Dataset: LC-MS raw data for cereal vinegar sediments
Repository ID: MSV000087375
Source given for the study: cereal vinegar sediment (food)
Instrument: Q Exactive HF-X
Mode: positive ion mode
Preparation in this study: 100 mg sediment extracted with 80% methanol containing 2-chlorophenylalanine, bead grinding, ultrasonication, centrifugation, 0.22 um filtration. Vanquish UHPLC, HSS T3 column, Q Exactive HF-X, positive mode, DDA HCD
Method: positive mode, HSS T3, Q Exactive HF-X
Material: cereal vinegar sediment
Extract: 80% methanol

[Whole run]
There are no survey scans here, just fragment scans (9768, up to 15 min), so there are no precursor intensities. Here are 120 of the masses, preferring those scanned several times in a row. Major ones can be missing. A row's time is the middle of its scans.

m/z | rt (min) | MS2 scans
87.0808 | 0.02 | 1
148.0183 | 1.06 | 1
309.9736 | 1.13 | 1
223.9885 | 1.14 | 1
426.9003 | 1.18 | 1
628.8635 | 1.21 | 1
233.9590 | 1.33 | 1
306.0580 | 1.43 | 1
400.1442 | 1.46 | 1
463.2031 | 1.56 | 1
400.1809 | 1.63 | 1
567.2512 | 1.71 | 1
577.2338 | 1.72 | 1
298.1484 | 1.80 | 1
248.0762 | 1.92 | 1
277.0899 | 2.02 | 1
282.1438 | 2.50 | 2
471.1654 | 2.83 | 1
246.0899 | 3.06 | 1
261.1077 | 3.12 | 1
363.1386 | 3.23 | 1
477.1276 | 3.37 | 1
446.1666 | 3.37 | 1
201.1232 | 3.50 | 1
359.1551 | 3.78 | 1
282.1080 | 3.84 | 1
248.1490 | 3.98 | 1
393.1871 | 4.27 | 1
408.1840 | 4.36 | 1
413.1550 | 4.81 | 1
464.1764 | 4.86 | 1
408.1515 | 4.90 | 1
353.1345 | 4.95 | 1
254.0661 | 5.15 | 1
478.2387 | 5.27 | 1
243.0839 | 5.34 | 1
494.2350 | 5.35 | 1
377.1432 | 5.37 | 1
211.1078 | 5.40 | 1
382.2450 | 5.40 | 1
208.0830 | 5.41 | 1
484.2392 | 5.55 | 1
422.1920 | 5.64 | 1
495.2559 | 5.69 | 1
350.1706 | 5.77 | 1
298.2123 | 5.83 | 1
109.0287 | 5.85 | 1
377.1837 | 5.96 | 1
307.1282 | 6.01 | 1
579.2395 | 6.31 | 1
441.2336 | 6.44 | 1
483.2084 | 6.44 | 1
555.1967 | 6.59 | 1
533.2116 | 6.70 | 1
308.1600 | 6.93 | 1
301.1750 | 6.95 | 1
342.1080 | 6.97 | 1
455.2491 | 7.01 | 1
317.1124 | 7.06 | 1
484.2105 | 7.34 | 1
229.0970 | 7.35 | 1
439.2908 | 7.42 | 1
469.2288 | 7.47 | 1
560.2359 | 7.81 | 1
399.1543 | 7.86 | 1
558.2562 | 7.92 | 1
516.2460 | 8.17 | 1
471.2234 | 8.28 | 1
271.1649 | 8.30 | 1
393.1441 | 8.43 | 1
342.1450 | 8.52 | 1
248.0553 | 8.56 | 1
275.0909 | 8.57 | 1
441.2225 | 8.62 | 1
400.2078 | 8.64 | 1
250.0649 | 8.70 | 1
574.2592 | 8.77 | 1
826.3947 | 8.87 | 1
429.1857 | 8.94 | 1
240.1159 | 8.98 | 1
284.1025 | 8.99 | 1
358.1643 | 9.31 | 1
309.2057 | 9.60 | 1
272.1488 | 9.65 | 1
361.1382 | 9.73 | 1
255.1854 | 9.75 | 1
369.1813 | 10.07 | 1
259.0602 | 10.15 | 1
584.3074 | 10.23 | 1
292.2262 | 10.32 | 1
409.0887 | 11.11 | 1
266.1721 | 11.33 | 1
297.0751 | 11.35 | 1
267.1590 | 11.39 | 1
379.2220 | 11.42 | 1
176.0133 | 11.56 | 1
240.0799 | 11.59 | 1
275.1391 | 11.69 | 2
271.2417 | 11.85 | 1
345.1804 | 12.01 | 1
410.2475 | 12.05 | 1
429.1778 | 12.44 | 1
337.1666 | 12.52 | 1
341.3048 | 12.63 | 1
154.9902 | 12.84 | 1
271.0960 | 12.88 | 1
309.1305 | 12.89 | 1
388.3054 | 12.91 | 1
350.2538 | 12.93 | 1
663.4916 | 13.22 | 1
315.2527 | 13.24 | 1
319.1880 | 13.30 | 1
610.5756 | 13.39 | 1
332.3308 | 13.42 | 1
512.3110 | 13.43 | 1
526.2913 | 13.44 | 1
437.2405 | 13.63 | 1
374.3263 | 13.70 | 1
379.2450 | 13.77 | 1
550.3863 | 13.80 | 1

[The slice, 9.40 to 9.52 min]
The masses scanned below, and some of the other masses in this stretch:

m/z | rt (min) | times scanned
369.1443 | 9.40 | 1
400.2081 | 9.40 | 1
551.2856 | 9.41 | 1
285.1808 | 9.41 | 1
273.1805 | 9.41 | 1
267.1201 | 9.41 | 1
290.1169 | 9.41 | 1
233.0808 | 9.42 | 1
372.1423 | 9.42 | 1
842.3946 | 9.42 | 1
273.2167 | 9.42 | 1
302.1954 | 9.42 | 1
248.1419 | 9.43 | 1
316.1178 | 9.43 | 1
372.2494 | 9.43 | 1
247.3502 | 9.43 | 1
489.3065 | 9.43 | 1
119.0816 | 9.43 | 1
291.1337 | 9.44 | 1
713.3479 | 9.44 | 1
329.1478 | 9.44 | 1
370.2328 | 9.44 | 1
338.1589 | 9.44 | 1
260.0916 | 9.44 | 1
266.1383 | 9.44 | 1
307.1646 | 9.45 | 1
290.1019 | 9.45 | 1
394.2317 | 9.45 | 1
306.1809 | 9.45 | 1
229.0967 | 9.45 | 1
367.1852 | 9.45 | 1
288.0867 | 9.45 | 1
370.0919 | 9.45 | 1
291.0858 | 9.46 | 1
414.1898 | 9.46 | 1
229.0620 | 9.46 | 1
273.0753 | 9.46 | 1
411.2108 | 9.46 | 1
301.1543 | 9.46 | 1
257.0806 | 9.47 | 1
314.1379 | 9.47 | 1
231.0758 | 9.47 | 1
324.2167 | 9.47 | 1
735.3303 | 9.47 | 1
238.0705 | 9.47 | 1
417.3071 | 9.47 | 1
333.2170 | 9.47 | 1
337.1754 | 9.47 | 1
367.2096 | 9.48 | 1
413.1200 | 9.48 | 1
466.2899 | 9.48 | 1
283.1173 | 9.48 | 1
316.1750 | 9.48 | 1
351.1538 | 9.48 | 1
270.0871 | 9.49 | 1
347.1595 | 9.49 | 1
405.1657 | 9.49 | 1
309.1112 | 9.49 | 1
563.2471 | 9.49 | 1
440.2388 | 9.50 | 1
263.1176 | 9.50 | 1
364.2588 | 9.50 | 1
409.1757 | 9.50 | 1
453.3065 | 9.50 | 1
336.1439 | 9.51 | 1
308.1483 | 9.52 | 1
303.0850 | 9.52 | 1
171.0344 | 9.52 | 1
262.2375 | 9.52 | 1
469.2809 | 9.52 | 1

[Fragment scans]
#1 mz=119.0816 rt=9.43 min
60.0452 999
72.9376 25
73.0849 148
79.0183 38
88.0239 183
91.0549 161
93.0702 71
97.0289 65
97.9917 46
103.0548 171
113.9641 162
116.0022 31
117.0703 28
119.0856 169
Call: Best ion formula, uncertain: C4H11N2O2+. This spectrum alone may not be enough to confirm it. Estimated probability 0.84.
Assigned peaks:
- 60.0452 = C2H6NO+

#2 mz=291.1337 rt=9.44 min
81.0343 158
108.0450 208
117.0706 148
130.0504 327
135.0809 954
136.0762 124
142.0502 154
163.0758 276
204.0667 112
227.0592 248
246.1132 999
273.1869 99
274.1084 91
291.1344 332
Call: The ion is C15H19N2O4+. Estimated probability 0.96.
Assigned peaks:
- 81.0343 = C5H5O+
- 108.0450 = C6H6NO+
- 117.0706 = C9H9+
- 130.0504 = C5H8NO3+
- 135.0809 = C9H11O+
- 136.0762 = C8H10NO+
- 142.0502 = C6H8NO3+
- 163.0758 = C10H11O2+
- 204.0667 = C11H10NO3+
- 227.0592 = C13H9NO3+•
- 246.1132 = C14H16NO3+
- 274.1084 = C15H16NO4+
- 291.1344 = C15H19N2O4+ (precursor)

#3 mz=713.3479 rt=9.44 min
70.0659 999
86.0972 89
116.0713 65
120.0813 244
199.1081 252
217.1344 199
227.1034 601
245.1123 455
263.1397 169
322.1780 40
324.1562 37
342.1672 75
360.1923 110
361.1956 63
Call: Small ions: 120.0813 C8H10N+, 116.0713 C5H10NO2+, 86.0972 C5H12N+, 70.0659 C4H8N+. Possible markers: 120.0813 (phenylalanine immonium), 70.0659 (proline immonium). No confident formula. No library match.

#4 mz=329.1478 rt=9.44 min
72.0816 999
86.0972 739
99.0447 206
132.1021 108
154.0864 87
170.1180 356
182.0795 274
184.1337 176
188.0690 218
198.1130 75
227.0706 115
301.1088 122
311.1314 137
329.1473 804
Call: Likely formula C16H22N2O4 ([M+Na]+, ion C16H22N2NaO4+). Estimated probability 0.88. Class: Carboxylic acids and derivatives. Another ion of the same compound would help confirm this.
Assigned peaks:
- 72.0816 = C4H10N+
- 86.0972 = C5H12N+
- 99.0447 = C5H7O2+
- 132.1021 = C6H14NO2+
- 154.0864 = C8H12NO2+
- 170.1180 = C9H16NO2+
- 182.0795 = C7H13NNaO3+
- 184.1337 = C10H18NO2+
- 188.0690 = C9H11NNaO2+
- 198.1130 = C10H16NO3+
- 227.0706 = C14H11O3+
- 329.1473 = C16H22N2NaO4+ (precursor)

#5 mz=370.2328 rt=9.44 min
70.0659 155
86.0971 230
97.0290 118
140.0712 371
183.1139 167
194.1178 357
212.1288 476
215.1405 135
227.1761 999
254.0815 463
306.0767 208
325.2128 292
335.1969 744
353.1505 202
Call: The ion is C18H32N3O5+. This scan alone may not settle the call. Estimated probability 0.92.
Assigned peaks:
- 70.0659 = C4H8N+
- 86.0971 = C5H12N+
- 97.0290 = C5H5O2+
- 140.0712 = C7H10NO2+
- 183.1139 = C9H15N2O2+
- 194.1178 = C11H16NO2+
- 212.1288 = C11H18NO3+
- 215.1405 = C10H19N2O3+
- 227.1761 = C12H23N2O2+
- 325.2128 = C17H29N2O4+
- 335.1969 = C18H27N2O4+

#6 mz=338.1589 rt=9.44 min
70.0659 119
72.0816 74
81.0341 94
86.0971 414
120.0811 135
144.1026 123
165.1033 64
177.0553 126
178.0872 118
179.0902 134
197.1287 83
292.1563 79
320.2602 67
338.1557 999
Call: Small ions: 165.1033 C9H13N2O+, 144.1026 C7H14NO2+, 120.0811 C8H10N+, 86.0971 C5H12N+, 81.0341 C5H5O+, 72.0816 C4H10N+, 70.0659 C4H8N+. Possible markers: 120.0811 (phenylalanine immonium), 86.0971 (leucine or isoleucine immonium), 70.0659 (proline immonium). No confident formula. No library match.

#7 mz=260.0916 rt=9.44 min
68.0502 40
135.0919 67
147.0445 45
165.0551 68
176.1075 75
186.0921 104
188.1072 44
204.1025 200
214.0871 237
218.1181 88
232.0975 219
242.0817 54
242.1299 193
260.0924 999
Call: The ion is C14H14NO4+. Estimated probability 1.00.
Assigned peaks:
- 68.0502 = C4H6N+
- 147.0445 = C9H7O2+
- 165.0551 = C9H9O3+
- 176.1075 = C11H14NO+
- 186.0921 = C12H12NO+
- 188.1072 = C12H14NO+
- 204.1025 = C12H14NO2+
- 214.0871 = C13H12NO2+
- 232.0975 = C13H14NO3+
- 242.0817 = C14H12NO3+
- 260.0924 = C14H14NO4+ (precursor)

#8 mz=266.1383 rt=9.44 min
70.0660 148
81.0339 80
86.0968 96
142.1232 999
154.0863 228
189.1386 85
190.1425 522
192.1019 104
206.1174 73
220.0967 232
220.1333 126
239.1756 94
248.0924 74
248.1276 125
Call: Best ion formula, uncertain: C14H20NO4+. Estimated probability 0.52.
Assigned peaks:
- 70.0660 = C4H8N+
- 81.0339 = C5H5O+
- 86.0968 = C5H12N+
- 142.1232 = C8H16NO+
- 154.0863 = C8H12NO2+
- 192.1019 = C11H14NO2+
- 206.1174 = C12H16NO2+
- 220.1333 = C13H18NO2+

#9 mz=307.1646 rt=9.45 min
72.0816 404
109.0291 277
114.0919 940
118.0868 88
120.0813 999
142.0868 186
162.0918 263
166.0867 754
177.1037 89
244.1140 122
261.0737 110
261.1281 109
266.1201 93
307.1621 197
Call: Likely formula C16H22N2O4 ([M+H]+, ion C16H23N2O4+). Estimated probability 0.98. Class: Carboxylic acids and derivatives.
Assigned peaks:
- 72.0816 = C4H10N+
- 109.0291 = C6H5O2+
- 114.0919 = C6H12NO+
- 118.0868 = C5H12NO2+
- 120.0813 = C8H10N+
- 142.0868 = C7H12NO2+
- 162.0918 = C10H12NO+
- 166.0867 = C9H12NO2+
- 177.1037 = C10H13N2O+

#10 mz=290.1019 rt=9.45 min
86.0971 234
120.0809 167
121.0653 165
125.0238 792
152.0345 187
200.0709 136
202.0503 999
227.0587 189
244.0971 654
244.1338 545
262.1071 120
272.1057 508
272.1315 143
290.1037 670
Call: Likely formula C15H15NO5 ([M+H]+, ion C15H16NO5+). Estimated probability 0.96.
Assigned peaks:
- 120.0809 = C8H10N+
- 121.0653 = C8H9O+
- 125.0238 = C6H5O3+
- 152.0345 = C7H6NO3+
- 200.0709 = C12H10NO2+
- 202.0503 = C11H8NO3+
- 227.0587 = C13H9NO3+•
- 244.0971 = C14H14NO3+
- 290.1037 = C15H16NO5+ (precursor)

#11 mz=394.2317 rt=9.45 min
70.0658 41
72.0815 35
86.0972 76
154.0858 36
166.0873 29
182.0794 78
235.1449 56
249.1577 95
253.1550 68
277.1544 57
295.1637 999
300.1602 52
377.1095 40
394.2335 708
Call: Likely formula C18H33N3O5 ([M+Na]+, ion C18H33N3NaO5+). Estimated probability 0.98.
Assigned peaks:
- 70.0658 = C4H8N+
- 86.0972 = C5H12N+
- 182.0794 = C7H13NNaO3+
- 235.1449 = C13H19N2O2+
- 249.1577 = C12H22N2NaO2+
- 253.1550 = C13H21N2O3+
- 277.1544 = C13H22N2NaO3+
- 295.1637 = C13H24N2NaO4+
- 394.2335 = C18H33N3NaO5+ (precursor)

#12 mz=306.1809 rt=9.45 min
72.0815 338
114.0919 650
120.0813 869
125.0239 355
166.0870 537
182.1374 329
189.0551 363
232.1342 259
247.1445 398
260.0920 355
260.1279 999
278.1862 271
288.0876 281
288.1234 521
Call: Best ion formula, uncertain: C16H24N3O3+. Estimated probability 0.56.
Assigned peaks:
- 72.0815 = C4H10N+
- 114.0919 = C6H12NO+
- 120.0813 = C8H10N+
- 125.0239 = C6H5O3+
- 166.0870 = C9H12NO2+
- 189.0551 = C11H9O3+
- 232.1342 = C14H18NO2+
- 247.1445 = C14H19N2O2+

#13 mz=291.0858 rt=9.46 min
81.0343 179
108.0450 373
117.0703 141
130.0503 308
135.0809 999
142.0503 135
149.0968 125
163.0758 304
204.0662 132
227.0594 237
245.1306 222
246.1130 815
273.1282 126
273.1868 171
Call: Best ion formula, uncertain: C15H15O6+. Another ion of the same compound would help confirm this.

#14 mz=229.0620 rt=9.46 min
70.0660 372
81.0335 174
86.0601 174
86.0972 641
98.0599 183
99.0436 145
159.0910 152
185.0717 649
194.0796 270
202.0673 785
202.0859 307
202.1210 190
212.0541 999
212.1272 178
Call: Small ions: 81.0335 C5H5O+. No confident formula. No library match.

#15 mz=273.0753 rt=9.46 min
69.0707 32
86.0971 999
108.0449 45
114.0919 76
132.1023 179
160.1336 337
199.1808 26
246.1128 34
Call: Small ions: 132.1023 C6H14NO2+, 114.0919 C6H12NO+, 86.0971 C5H12N+. Possible markers: 86.0971 (leucine or isoleucine immonium). No confident formula. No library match.

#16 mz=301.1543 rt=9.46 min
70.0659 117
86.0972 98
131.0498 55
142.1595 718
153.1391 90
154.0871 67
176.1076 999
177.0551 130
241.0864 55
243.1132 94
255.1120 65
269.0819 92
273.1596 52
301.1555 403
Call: Likely formula C17H20N2O3 ([M+H]+, ion C17H21N2O3+). Estimated probability 0.71.
Assigned peaks:
- 70.0659 = C4H8N+
- 86.0972 = C5H12N+
- 131.0498 = C9H7O+
- 153.1391 = C9H17N2+
- 154.0871 = C8H12NO2+
- 176.1076 = C11H14NO+
- 177.0551 = C10H9O3+
- 241.0864 = C15H13O3+
- 243.1132 = C14H15N2O2+
- 301.1555 = C17H21N2O3+ (precursor)

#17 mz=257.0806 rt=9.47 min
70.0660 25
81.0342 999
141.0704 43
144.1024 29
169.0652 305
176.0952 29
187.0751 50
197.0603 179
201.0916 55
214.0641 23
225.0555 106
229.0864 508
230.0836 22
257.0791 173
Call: The ion is C15H13O4+. Estimated probability 1.00.
Assigned peaks:
- 81.0342 = C5H5O+
- 141.0704 = C11H9+
- 169.0652 = C12H9O+
- 197.0603 = C13H9O2+
- 201.0916 = C13H13O2+
- 225.0555 = C14H9O3+
- 229.0864 = C14H13O3+
- 257.0791 = C15H13O4+ (precursor)

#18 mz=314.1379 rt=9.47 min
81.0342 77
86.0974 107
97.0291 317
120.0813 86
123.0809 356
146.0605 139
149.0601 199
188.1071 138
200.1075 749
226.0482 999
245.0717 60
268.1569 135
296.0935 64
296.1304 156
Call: Likely formula C18H19NO4 ([M+H]+, ion C18H20NO4+). Estimated probability 0.86.
Assigned peaks:
- 81.0342 = C5H5O+
- 86.0974 = C5H12N+
- 97.0291 = C5H5O2+
- 120.0813 = C8H10N+
- 123.0809 = C8H11O+
- 146.0605 = C9H8NO+
- 149.0601 = C9H9O2+
- 188.1071 = C12H14NO+
- 200.1075 = C13H14NO+

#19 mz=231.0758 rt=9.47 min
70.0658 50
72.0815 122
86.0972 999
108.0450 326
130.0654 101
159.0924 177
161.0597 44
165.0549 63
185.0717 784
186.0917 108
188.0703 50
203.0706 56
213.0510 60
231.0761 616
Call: Best ion formula, uncertain: C12H11N2O3+. This spectrum alone may not be enough to confirm it. Estimated probability 0.81.
Assigned peaks:
- 108.0450 = C6H6NO+
- 130.0654 = C9H8N+
- 159.0924 = C10H11N2+
- 161.0597 = C10H9O2+
- 165.0549 = C9H9O3+
- 185.0717 = C11H9N2O+
- 231.0761 = C12H11N2O3+ (precursor)

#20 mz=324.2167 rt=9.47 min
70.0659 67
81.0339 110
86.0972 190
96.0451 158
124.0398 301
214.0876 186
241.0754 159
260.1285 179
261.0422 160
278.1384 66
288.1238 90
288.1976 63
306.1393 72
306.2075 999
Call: Likely formula C18H29NO4 ([M+H]+, ion C18H30NO4+). Estimated probability 0.86.
Assigned peaks:
- 70.0659 = C4H8N+
- 81.0339 = C5H5O+
- 86.0972 = C5H12N+
- 96.0451 = C5H6NO+
- 124.0398 = C6H6NO2+
- 288.1976 = C18H26NO2+
- 306.2075 = C18H28NO3+

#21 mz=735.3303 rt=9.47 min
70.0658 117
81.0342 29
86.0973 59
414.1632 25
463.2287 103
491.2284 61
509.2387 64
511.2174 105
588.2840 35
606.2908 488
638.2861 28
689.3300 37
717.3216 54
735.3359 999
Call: Precursor loses H2O to 717.3216, C5H7NO3 to 606.2908. Small ions: 86.0973 C5H12N+, 81.0342 C5H5O+, 70.0658 C4H8N+. Possible markers: 70.0658 (proline immonium). Ranked ion formulas (unconfirmed): C40H51N2O9S+ 0.12. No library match.

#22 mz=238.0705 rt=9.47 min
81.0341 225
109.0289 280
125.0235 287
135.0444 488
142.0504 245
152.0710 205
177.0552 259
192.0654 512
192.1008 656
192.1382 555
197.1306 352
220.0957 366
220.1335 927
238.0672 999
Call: Likely formula C11H11NO5 ([M+H]+, ion C11H12NO5+). Estimated probability 0.77.
Assigned peaks:
- 81.0341 = C5H5O+
- 109.0289 = C6H5O2+
- 125.0235 = C6H5O3+
- 135.0444 = C8H7O2+
- 142.0504 = C6H8NO3+
- 152.0710 = C8H10NO2+
- 177.0552 = C10H9O3+
- 192.0654 = C10H10NO3+

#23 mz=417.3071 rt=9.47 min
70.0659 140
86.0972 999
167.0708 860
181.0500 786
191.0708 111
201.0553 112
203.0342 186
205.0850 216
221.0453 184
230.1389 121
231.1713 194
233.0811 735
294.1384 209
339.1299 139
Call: Small ions: 86.0972 C5H12N+, 70.0659 C4H8N+. Possible markers: 86.0972 (leucine or isoleucine immonium). No confident formula. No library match.

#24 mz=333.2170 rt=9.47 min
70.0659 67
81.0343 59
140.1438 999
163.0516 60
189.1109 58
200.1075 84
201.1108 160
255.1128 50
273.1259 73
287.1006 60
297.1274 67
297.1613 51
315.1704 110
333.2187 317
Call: Best ion formula, uncertain: C19H29N2O3+. Estimated probability 0.52.
Assigned peaks:
- 70.0659 = C4H8N+
- 81.0343 = C5H5O+
- 140.1438 = C9H18N+
- 163.0516 = C8H7N2O2+
- 200.1075 = C13H14NO+
- 333.2187 = C19H29N2O3+ (precursor)

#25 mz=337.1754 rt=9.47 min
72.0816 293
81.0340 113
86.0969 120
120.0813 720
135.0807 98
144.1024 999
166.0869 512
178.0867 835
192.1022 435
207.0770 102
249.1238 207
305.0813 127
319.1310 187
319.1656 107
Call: Likely formula C17H24N2O5 ([M+H]+, ion C17H25N2O5+). Estimated probability 0.95. Class: Carboxylic acids and derivatives.
Assigned peaks:
- 72.0816 = C4H10N+
- 81.0340 = C5H5O+
- 86.0969 = C5H12N+
- 120.0813 = C8H10N+
- 135.0807 = C9H11O+
- 144.1024 = C7H14NO2+
- 166.0869 = C9H12NO2+
- 178.0867 = C10H12NO2+
- 192.1022 = C11H14NO2+
- 207.0770 = C10H11N2O3+
- 249.1238 = C13H17N2O3+
- 319.1656 = C17H23N2O4+

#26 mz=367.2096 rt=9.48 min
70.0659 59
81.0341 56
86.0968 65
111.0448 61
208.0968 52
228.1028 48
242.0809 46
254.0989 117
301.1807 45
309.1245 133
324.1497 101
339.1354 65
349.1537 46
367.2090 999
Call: Small ions: 111.0448 C6H7O2+, 86.0968 C5H12N+, 81.0341 C5H5O+, 70.0659 C4H8N+. Possible markers: 86.0968 (leucine or isoleucine immonium), 70.0659 (proline immonium). No confident formula. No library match.

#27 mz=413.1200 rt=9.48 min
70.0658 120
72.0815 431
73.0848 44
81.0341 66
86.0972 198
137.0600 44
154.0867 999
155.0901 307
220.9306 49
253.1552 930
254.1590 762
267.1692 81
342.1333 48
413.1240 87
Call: Small ions: 154.0867 C8H12NO2+, 86.0972 C5H12N+, 81.0341 C5H5O+, 72.0815 C4H10N+, 70.0658 C4H8N+. Possible markers: 86.0972 (leucine or isoleucine immonium). Ranked ion formulas (unconfirmed): C18H25N2O5S2+ 0.31. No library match.

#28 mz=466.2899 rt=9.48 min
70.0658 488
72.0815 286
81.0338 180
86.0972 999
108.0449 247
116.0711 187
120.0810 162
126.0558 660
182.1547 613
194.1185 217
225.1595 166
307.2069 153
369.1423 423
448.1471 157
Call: Small ions: 126.0558 C6H8NO2+, 120.0810 C8H10N+, 116.0711 C5H10NO2+, 108.0449 C6H6NO+, 86.0972 C5H12N+, 81.0338 C5H5O+, 72.0815 C4H10N+, 70.0658 C4H8N+. Possible markers: 120.0810 (phenylalanine immonium), 86.0972 (leucine or isoleucine immonium), 70.0658 (proline immonium). Ranked ion formulas (unconfirmed): C26H45NO2PS+ 0.09. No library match.

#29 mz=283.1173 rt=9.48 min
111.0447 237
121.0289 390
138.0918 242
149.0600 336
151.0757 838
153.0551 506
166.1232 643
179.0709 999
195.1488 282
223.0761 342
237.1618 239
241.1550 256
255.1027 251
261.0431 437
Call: Precursor loses C5H8O4 to 151.0757. Small ions: 153.0551 C8H9O3+, 138.0918 C8H12NO+, 111.0447 C6H7O2+. No confident formula. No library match.

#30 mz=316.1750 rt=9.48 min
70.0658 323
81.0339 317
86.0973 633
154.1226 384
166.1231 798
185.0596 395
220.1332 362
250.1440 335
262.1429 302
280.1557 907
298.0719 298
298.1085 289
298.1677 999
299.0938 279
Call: Best ion formula, uncertain: C15H26NO6+. Estimated probability 0.82.
Assigned peaks:
- 70.0658 = C4H8N+
- 81.0339 = C5H5O+
- 86.0973 = C5H12N+
- 154.1226 = C9H16NO+
- 166.1231 = C10H16NO+
- 185.0596 = C12H9O2+
- 220.1332 = C13H18NO2+
- 250.1440 = C14H20NO3+
- 280.1557 = C15H22NO4+

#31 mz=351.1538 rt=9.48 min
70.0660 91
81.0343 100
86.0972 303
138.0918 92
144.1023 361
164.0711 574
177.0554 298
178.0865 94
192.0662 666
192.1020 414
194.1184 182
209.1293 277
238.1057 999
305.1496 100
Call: Small ions: 144.1023 C7H14NO2+, 138.0918 C8H12NO+, 86.0972 C5H12N+, 81.0343 C5H5O+. Possible markers: 86.0972 (leucine or isoleucine immonium). No confident formula. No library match.

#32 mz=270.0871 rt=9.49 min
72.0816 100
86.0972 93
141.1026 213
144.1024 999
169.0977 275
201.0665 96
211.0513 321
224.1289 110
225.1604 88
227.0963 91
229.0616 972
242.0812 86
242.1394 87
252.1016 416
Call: Best ion formula, uncertain: C14H12N3O3+. Another ion of the same compound would help confirm this.

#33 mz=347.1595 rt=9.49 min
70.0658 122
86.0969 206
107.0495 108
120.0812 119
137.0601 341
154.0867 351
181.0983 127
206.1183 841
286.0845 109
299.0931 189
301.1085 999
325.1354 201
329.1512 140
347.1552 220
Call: The ion is C18H23N2O5+. Estimated probability 1.00.
Assigned peaks:
- 70.0658 = C4H8N+
- 86.0969 = C5H12N+
- 107.0495 = C7H7O+
- 120.0812 = C8H10N+
- 137.0601 = C8H9O2+
- 154.0867 = C8H12NO2+
- 181.0983 = C9H13N2O2+
- 206.1183 = C12H16NO2+
- 286.0845 = C16H14O5+•
- 301.1085 = C17H17O5+
- 329.1512 = C18H21N2O4+

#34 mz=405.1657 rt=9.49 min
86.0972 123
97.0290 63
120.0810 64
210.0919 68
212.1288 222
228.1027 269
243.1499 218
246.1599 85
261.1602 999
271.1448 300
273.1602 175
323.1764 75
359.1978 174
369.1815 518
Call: Small ions: 120.0810 C8H10N+, 97.0290 C5H5O2+, 86.0972 C5H12N+. No confident formula. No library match.

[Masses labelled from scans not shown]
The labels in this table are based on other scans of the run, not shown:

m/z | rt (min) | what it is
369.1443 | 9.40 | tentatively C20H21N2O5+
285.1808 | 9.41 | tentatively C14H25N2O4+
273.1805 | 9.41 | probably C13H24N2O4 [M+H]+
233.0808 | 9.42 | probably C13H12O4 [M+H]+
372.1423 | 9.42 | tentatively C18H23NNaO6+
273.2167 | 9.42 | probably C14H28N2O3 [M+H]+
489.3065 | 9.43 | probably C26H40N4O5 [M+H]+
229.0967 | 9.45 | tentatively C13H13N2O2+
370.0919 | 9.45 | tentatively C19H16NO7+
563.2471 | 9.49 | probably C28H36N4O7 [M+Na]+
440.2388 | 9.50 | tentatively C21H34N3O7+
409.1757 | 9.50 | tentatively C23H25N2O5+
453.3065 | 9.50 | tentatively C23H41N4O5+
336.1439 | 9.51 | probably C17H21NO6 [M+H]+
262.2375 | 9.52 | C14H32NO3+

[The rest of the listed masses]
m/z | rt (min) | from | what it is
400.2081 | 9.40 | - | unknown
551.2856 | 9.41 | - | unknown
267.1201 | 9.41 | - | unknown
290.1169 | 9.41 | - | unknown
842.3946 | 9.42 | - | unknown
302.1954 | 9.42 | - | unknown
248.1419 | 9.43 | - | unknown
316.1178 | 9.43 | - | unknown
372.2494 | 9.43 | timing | probably [M+H]+ of the molecule that gives 394.2317 (C18H33N3O5)
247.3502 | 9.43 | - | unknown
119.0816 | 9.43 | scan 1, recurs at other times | tentatively C4H11N2O2+ (perhaps background, or a peak's tail)
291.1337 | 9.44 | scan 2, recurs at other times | C15H19N2O4+ (perhaps background, or a peak's tail)
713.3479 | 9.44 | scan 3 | unknown
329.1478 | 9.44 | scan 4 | probably C16H22N2O4 [M+Na]+
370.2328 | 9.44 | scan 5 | probably C18H32N3O5+
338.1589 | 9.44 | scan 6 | unknown
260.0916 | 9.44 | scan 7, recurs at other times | C14H14NO4+ (perhaps background, or a peak's tail)
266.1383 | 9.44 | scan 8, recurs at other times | tentatively C14H20NO4+ (perhaps background, or a peak's tail)
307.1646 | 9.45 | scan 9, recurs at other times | probably C16H22N2O4 [M+H]+ (perhaps background, or a peak's tail)
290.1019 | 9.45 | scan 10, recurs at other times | probably C15H15NO5 [M+H]+ (perhaps background, or a peak's tail)
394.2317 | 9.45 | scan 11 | probably C18H33N3O5 [M+Na]+
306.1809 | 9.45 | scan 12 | tentatively C16H24N3O3+
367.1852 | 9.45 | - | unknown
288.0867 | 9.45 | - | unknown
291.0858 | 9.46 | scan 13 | tentatively C15H15O6+
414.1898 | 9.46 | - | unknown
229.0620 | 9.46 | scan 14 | unknown
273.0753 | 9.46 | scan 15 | unknown
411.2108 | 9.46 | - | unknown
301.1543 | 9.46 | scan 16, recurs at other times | probably C17H20N2O3 [M+H]+ (perhaps background, or a peak's tail)
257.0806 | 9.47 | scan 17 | C15H13O4+
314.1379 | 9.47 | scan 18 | probably C18H19NO4 [M+H]+
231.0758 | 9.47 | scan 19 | tentatively C12H11N2O3+
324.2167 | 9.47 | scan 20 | probably C18H29NO4 [M+H]+
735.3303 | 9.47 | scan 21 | unknown
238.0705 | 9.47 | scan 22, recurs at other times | probably C11H11NO5 [M+H]+ (perhaps background, or a peak's tail)
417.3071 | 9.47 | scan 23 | unknown
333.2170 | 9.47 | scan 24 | tentatively C19H29N2O3+
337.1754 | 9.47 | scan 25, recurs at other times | probably C17H24N2O5 [M+H]+ (perhaps background, or a peak's tail)
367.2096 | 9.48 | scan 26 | unknown
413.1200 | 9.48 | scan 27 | unknown
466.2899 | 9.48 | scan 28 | unknown
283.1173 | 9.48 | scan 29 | unknown
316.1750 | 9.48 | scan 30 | tentatively C15H26NO6+
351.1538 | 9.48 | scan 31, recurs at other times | unknown (perhaps background, or a peak's tail)
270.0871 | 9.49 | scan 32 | tentatively C14H12N3O3+
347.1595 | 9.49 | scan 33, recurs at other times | C18H23N2O5+ (perhaps background, or a peak's tail)
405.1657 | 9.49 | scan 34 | unknown
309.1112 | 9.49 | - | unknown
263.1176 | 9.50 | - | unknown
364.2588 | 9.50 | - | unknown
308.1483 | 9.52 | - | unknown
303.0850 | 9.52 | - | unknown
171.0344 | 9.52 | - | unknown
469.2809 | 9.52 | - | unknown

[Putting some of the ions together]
- At 9.45 min, 2 masses probably come from one molecule, C18H33N3O5: 394.2317 [M+Na]+ and 372.2494 [M+H]+.